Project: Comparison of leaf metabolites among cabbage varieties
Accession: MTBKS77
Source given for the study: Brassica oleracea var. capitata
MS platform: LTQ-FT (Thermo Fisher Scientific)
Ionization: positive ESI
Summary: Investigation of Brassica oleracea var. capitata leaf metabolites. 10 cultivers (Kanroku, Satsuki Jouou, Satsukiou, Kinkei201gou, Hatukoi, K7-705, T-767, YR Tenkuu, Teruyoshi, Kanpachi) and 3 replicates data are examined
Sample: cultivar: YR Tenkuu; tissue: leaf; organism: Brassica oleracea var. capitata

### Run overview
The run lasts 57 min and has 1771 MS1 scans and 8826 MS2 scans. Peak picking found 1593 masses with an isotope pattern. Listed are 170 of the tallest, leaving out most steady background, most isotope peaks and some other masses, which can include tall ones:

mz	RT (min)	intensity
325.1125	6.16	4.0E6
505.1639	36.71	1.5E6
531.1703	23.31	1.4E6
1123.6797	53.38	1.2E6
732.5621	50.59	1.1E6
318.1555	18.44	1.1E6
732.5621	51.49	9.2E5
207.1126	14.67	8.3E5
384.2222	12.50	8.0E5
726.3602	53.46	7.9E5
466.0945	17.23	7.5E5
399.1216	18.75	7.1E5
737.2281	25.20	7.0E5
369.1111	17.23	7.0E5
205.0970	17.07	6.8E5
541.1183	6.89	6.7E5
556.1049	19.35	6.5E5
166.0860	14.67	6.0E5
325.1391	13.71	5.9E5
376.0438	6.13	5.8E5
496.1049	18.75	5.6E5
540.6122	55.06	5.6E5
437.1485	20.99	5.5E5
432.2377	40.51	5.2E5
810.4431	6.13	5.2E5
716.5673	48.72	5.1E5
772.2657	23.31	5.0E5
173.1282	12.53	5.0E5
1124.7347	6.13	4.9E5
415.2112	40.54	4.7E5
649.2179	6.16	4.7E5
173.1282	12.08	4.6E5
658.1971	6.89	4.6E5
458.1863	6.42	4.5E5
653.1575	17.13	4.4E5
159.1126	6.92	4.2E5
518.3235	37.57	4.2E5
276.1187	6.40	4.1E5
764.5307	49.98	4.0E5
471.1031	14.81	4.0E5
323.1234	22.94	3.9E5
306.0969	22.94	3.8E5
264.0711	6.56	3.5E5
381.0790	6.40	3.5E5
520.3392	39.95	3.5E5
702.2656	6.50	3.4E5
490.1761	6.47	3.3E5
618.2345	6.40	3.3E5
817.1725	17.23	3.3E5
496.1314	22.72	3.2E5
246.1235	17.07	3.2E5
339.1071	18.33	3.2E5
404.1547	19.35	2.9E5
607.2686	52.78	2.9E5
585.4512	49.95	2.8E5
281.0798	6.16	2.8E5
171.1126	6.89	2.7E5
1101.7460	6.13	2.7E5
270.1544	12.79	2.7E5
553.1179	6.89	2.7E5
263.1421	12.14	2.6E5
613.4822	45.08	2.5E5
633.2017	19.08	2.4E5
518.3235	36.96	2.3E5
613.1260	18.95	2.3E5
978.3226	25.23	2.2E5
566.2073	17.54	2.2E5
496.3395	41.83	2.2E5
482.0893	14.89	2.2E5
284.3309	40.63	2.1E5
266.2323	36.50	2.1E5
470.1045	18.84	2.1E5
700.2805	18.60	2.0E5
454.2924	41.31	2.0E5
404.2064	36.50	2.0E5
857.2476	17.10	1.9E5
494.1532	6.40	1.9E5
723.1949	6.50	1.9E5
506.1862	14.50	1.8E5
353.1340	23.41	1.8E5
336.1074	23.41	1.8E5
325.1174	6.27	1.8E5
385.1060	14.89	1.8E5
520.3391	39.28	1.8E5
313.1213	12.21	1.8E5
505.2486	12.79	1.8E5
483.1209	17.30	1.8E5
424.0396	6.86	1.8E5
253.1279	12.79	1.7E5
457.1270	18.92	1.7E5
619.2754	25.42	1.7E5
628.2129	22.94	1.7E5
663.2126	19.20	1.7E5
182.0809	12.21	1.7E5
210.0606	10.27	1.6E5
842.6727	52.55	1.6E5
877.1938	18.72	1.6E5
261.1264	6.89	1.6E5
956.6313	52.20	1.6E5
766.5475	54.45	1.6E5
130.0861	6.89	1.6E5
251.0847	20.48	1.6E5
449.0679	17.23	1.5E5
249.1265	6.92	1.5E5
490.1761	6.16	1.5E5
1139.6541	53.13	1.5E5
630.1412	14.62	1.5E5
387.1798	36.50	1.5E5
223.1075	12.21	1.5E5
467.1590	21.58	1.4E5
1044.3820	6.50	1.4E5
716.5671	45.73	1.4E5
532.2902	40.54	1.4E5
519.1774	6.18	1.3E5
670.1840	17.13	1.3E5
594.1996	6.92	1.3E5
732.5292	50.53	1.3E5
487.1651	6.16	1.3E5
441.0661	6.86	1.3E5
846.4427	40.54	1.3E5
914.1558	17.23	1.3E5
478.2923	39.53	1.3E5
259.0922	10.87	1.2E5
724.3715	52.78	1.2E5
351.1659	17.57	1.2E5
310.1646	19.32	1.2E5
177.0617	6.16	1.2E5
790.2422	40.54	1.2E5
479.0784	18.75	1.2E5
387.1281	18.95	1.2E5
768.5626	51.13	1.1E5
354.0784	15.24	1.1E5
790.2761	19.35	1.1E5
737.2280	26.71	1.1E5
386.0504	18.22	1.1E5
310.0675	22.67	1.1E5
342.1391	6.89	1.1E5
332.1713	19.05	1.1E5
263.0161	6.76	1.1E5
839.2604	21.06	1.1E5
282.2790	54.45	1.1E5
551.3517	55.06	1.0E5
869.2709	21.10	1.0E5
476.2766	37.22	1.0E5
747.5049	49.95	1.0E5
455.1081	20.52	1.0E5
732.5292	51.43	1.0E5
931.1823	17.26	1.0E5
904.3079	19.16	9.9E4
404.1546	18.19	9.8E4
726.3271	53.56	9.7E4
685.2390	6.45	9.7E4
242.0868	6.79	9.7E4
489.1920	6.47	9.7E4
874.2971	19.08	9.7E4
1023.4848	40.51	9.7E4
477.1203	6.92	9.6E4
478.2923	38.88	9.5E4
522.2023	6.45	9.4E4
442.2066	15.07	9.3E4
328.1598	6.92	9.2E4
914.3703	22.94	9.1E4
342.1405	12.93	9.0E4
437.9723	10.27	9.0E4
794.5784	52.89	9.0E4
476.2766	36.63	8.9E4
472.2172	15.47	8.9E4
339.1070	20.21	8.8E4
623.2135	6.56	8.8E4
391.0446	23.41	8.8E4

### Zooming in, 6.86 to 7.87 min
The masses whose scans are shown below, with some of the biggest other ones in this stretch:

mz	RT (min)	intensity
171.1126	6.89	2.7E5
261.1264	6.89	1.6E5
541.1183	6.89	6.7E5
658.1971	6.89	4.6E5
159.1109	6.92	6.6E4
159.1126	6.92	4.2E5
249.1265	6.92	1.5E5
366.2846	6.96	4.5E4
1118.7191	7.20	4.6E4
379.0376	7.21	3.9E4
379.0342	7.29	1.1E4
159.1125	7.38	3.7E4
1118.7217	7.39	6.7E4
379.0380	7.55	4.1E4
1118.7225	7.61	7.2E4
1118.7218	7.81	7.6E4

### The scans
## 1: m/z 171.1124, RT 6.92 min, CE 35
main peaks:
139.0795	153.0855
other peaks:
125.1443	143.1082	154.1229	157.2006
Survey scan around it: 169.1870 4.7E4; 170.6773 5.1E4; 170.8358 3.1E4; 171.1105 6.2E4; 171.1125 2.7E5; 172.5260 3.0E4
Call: Ion formula probably C8H15N2O2+. Some main peaks are unassigned, so the spectrum may be mixed.

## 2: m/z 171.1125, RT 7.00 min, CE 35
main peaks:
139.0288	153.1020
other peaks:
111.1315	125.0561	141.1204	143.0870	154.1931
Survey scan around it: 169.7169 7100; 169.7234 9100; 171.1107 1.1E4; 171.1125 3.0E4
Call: Ion formula probably C8H15N2O2+. Some main peaks are unassigned, so the spectrum may be mixed.

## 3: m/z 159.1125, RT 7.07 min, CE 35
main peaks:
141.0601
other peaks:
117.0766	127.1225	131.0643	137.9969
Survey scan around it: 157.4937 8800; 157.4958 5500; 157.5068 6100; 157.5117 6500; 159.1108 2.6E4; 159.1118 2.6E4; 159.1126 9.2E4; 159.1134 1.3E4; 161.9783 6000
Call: Ion formula C7H15N2O2+; adduct and structure open. A better scan would help confirm this. Some main peaks are unassigned, so the spectrum may be mixed.

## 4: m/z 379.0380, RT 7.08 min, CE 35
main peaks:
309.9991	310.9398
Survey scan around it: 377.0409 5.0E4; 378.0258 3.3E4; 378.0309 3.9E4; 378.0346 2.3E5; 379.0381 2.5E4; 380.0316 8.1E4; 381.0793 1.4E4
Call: Reads as inorganic or metal-containing ion. A better scan would help confirm this. Confidence 0.78.

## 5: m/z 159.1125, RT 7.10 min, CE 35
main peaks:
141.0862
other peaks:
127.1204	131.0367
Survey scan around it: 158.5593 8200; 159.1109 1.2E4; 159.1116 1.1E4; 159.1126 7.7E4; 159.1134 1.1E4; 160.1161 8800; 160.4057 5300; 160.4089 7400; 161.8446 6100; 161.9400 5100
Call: Ion formula C7H15N2O2+; adduct and structure open. A better scan would help confirm this. Some main peaks are unassigned, so the spectrum may be mixed.

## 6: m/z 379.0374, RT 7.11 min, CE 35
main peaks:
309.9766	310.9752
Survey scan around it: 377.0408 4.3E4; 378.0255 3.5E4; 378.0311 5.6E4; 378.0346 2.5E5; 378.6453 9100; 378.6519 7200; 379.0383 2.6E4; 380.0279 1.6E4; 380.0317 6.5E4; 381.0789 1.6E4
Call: Reads as inorganic or metal-containing ion. A better scan would help confirm this. Confidence 0.78.

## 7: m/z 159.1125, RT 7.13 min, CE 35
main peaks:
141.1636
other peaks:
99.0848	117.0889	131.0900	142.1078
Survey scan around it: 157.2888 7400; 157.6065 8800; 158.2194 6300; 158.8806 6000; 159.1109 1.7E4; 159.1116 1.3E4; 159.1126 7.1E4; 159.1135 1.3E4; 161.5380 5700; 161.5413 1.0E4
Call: Ion formula C7H15N2O2+; adduct and structure open. A better scan would help confirm this. Some main peaks are unassigned, so the spectrum may be mixed.

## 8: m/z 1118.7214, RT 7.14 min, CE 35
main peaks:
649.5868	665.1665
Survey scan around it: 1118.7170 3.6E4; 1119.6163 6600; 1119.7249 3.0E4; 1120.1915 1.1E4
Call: Ion formula probably C60H96N9O11+. Another ion of the same compound would help confirm this. Some main peaks are unassigned, so the spectrum may be mixed.

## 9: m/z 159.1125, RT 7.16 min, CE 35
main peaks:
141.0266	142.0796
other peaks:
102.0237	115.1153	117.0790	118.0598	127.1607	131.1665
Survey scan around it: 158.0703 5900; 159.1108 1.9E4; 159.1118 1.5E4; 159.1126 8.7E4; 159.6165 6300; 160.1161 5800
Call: Ion formula C7H15N2O2+; adduct and structure open. A better scan would help confirm this. Some main peaks are unassigned, so the spectrum may be mixed.

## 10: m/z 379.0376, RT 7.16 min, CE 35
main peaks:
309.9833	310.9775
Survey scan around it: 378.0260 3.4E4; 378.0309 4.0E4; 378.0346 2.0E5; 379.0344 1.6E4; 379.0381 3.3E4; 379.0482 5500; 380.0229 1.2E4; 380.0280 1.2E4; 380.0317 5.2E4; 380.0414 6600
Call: Reads as inorganic or metal-containing ion. A better scan would help confirm this. Confidence 0.78.

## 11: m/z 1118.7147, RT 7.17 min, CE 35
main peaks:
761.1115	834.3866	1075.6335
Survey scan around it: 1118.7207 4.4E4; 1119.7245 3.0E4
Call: Ion formula probably C60H96N9O11+. Another ion of the same compound would help confirm this. Some main peaks are unassigned, so the spectrum may be mixed.

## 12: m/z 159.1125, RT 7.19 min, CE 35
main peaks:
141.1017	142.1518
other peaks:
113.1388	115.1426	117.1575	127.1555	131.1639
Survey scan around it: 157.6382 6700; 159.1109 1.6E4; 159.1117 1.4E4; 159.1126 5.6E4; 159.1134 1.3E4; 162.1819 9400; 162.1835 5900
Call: Likely formula C7H14N2O2 ([M+H]+, ion C7H15N2O2+). A better scan would help confirm this. Confidence 0.87.
Fragment ions: m/z 141.1017 C7H13N2O+ (loss of H2O)

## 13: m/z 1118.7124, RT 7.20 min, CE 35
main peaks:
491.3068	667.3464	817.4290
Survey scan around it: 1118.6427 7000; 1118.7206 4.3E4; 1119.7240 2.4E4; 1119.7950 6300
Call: Ion formula probably C60H96N9O11+. Another ion of the same compound would help confirm this. Confidence 0.71.

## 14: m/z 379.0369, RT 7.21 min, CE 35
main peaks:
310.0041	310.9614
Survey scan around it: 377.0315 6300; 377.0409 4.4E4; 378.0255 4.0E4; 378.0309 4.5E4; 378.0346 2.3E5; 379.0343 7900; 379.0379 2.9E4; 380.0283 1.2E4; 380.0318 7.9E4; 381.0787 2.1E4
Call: Reads as inorganic or metal-containing ion. A better scan would help confirm this. Confidence 0.78.

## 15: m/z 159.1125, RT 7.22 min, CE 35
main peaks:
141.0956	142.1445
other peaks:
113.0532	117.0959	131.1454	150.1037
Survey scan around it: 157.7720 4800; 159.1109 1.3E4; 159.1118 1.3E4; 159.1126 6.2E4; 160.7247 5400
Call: Ion formula C7H15N2O2+; adduct and structure open. A better scan would help confirm this. Some main peaks are unassigned, so the spectrum may be mixed.

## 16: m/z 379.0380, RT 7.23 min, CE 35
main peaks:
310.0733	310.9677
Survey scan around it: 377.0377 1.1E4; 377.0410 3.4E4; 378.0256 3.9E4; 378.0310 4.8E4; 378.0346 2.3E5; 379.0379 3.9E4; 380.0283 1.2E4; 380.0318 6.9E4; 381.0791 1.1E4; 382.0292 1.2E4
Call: Reads as inorganic or metal-containing ion. A better scan would help confirm this. Confidence 0.78.

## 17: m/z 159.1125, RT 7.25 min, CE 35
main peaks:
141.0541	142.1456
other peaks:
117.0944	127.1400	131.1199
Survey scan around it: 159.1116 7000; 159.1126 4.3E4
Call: Ion formula C7H15N2O2+; adduct and structure open. A better scan would help confirm this. Some main peaks are unassigned, so the spectrum may be mixed.

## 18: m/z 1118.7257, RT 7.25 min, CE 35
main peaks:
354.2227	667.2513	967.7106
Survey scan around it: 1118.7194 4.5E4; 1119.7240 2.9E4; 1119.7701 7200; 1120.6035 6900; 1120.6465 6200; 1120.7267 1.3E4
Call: Ion formula probably C60H96N9O11+. Another ion of the same compound would help confirm this. Confidence 0.76.
Fragment ions: m/z 667.2513 C30H35N8O10+

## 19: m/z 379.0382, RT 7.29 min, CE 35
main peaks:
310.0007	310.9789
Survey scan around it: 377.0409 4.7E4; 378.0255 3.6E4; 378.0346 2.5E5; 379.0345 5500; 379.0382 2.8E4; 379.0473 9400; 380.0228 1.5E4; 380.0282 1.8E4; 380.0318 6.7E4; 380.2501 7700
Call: Reads as inorganic or metal-containing ion. A better scan would help confirm this. Confidence 0.78.

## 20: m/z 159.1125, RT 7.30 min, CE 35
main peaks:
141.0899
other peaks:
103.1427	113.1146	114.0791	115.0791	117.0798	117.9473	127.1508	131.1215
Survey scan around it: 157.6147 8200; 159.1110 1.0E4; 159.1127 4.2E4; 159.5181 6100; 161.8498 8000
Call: Ion formula C7H15N2O2+; adduct and structure open. A better scan would help confirm this. Some main peaks are unassigned, so the spectrum may be mixed.

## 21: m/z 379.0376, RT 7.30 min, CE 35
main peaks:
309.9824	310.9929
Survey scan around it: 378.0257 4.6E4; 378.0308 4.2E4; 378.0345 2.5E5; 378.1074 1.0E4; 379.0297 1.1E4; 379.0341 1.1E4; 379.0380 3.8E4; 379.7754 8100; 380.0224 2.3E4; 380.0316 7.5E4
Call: Reads as inorganic or metal-containing ion. A better scan would help confirm this. Confidence 0.78.

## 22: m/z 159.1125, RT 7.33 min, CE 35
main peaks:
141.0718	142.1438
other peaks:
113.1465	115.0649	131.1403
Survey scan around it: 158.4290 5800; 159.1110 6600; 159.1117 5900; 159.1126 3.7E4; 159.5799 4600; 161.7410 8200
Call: Ion formula C7H15N2O2+; adduct and structure open. A better scan would help confirm this. Some main peaks are unassigned, so the spectrum may be mixed.

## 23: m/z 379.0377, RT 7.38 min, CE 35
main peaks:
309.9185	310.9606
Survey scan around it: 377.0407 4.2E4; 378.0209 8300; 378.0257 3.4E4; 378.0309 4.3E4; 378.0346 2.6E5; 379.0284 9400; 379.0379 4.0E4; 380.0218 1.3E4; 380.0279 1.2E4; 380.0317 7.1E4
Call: Reads as inorganic or metal-containing ion. A better scan would help confirm this. Confidence 0.78.

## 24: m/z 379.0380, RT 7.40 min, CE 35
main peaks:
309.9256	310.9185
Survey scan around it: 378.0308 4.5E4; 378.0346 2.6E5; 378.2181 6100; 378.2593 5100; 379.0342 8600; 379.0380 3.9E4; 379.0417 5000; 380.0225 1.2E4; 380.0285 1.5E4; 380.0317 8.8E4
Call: Reads as inorganic or metal-containing ion. A better scan would help confirm this. Confidence 0.78.

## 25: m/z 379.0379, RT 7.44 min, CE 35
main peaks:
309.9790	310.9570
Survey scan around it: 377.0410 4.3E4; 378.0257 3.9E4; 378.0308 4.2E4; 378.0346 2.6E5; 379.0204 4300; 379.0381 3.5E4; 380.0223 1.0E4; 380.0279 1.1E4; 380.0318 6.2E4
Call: Reads as inorganic or metal-containing ion. A better scan would help confirm this. Confidence 0.78.

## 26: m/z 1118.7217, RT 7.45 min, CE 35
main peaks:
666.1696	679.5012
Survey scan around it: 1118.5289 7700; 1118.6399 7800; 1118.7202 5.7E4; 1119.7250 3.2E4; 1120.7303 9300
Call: [M+NH4]+ of C60H92N8O11; a weak lead is Aureobasidin A, CCC(C)C1NC(=O)C2CCCN2C(=O)C(Cc2ccccc2)N(C)C(=O)C(Cc2ccccc2)NC(=O)C(C(C)C)N(C)C(=O)C(C(C)CC)OC(=O)C(C(C)(C)O)N(C)C(=O)C(CC(C)C)NC(=O)C(C(C)C)N(C)C1=O or something close to it. Another ion of the same compound would help confirm this. Confidence 0.53.

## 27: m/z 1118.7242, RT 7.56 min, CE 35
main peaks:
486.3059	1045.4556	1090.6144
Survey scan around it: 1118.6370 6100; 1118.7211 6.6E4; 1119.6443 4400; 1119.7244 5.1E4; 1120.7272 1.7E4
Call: Ion formula probably C60H96N9O11+. Another ion of the same compound would help confirm this. Some main peaks are unassigned, so the spectrum may be mixed.

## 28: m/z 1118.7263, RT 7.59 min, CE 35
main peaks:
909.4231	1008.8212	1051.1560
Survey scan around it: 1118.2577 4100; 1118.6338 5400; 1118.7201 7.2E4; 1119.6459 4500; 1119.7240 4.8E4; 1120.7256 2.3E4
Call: Ion formula probably C60H96N9O11+. Another ion of the same compound would help confirm this. Some main peaks are unassigned, so the spectrum may be mixed.

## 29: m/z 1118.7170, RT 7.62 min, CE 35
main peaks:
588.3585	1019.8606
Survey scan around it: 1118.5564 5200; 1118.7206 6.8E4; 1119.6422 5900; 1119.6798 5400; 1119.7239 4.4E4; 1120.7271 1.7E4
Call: Ion formula probably C60H96N9O11+. Another ion of the same compound would help confirm this. Some main peaks are unassigned, so the spectrum may be mixed.

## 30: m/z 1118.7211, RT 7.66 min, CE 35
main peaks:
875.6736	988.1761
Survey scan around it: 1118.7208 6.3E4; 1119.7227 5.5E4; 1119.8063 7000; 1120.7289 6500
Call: [M+NH4]+ of C60H92N8O11; a weak lead is Aureobasidin A, CCC(C)C1NC(=O)C2CCCN2C(=O)C(Cc2ccccc2)N(C)C(=O)C(Cc2ccccc2)NC(=O)C(C(C)C)N(C)C(=O)C(C(C)CC)OC(=O)C(C(C)(C)O)N(C)C(=O)C(CC(C)C)NC(=O)C(C(C)C)N(C)C1=O or something close to it. Another ion of the same compound would help confirm this. Confidence 0.51.

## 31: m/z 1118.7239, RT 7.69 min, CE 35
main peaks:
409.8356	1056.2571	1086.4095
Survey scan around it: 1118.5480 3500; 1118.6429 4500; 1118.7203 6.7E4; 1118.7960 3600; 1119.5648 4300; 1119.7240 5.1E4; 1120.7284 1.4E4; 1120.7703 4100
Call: Ion formula probably C60H96N9O11+. Another ion of the same compound would help confirm this. Some main peaks are unassigned, so the spectrum may be mixed.

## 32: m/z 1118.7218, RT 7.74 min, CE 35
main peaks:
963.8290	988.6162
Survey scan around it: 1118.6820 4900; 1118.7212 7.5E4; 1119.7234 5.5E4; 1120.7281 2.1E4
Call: Ion formula probably C60H96N9O11+. Another ion of the same compound would help confirm this. Confidence 0.79.

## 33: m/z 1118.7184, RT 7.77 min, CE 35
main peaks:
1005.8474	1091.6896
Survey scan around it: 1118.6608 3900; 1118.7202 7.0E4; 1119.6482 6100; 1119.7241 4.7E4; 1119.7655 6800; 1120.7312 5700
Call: [M+NH4]+ of C60H92N8O11; a weak lead is Aureobasidin A, CCC(C)C1NC(=O)C2CCCN2C(=O)C(Cc2ccccc2)N(C)C(=O)C(Cc2ccccc2)NC(=O)C(C(C)C)N(C)C(=O)C(C(C)CC)OC(=O)C(C(C)(C)O)N(C)C(=O)C(CC(C)C)NC(=O)C(C(C)C)N(C)C1=O or something close to it. Another ion of the same compound would help confirm this. Confidence 0.50.

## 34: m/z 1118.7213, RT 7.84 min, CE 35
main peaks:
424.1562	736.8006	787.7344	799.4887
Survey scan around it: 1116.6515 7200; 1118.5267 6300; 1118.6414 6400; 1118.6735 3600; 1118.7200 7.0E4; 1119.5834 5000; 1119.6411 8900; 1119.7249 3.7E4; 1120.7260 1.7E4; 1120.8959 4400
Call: [M+NH4]+ of C60H92N8O11; a weak lead is Aureobasidin A, CCC(C)C1NC(=O)C2CCCN2C(=O)C(Cc2ccccc2)N(C)C(=O)C(Cc2ccccc2)NC(=O)C(C(C)C)N(C)C(=O)C(C(C)CC)OC(=O)C(C(C)(C)O)N(C)C(=O)C(CC(C)C)NC(=O)C(C(C)C)N(C)C1=O or something close to it. Another ion of the same compound would help confirm this. Confidence 0.52.

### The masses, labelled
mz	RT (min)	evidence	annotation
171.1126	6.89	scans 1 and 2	tentatively C8H15N2O2+ (the spectrum may be mixed)
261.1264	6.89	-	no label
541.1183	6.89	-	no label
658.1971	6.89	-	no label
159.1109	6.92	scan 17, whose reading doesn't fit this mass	no label
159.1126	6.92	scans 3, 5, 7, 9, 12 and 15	probably C7H14N2O2 [M+H]+
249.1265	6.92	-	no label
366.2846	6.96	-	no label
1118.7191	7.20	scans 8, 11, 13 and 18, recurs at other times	tentatively C60H96N9O11+ (the spectrum may be mixed) (perhaps background, or a peak's tail)
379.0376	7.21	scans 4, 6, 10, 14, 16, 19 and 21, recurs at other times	probably an inorganic or metal-containing ion (perhaps background, or a peak's tail)
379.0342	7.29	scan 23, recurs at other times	probably an inorganic or metal-containing ion (perhaps background, or a peak's tail)
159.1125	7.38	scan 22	probably C7H15N2O2+ (the spectrum may be mixed)
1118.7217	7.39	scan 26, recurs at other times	tentatively Aureobasidin A or an isomer, C60H92N8O11 [M+NH4]+ (perhaps background, or a peak's tail)
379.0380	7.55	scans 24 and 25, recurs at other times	probably an inorganic or metal-containing ion (perhaps background, or a peak's tail)
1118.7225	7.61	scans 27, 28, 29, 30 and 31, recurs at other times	tentatively Aureobasidin A or an isomer, C60H92N8O11 [M+NH4]+ (perhaps background, or a peak's tail)
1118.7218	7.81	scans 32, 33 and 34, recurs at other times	tentatively Aureobasidin A or an isomer, C60H92N8O11 [M+NH4]+ (perhaps background, or a peak's tail)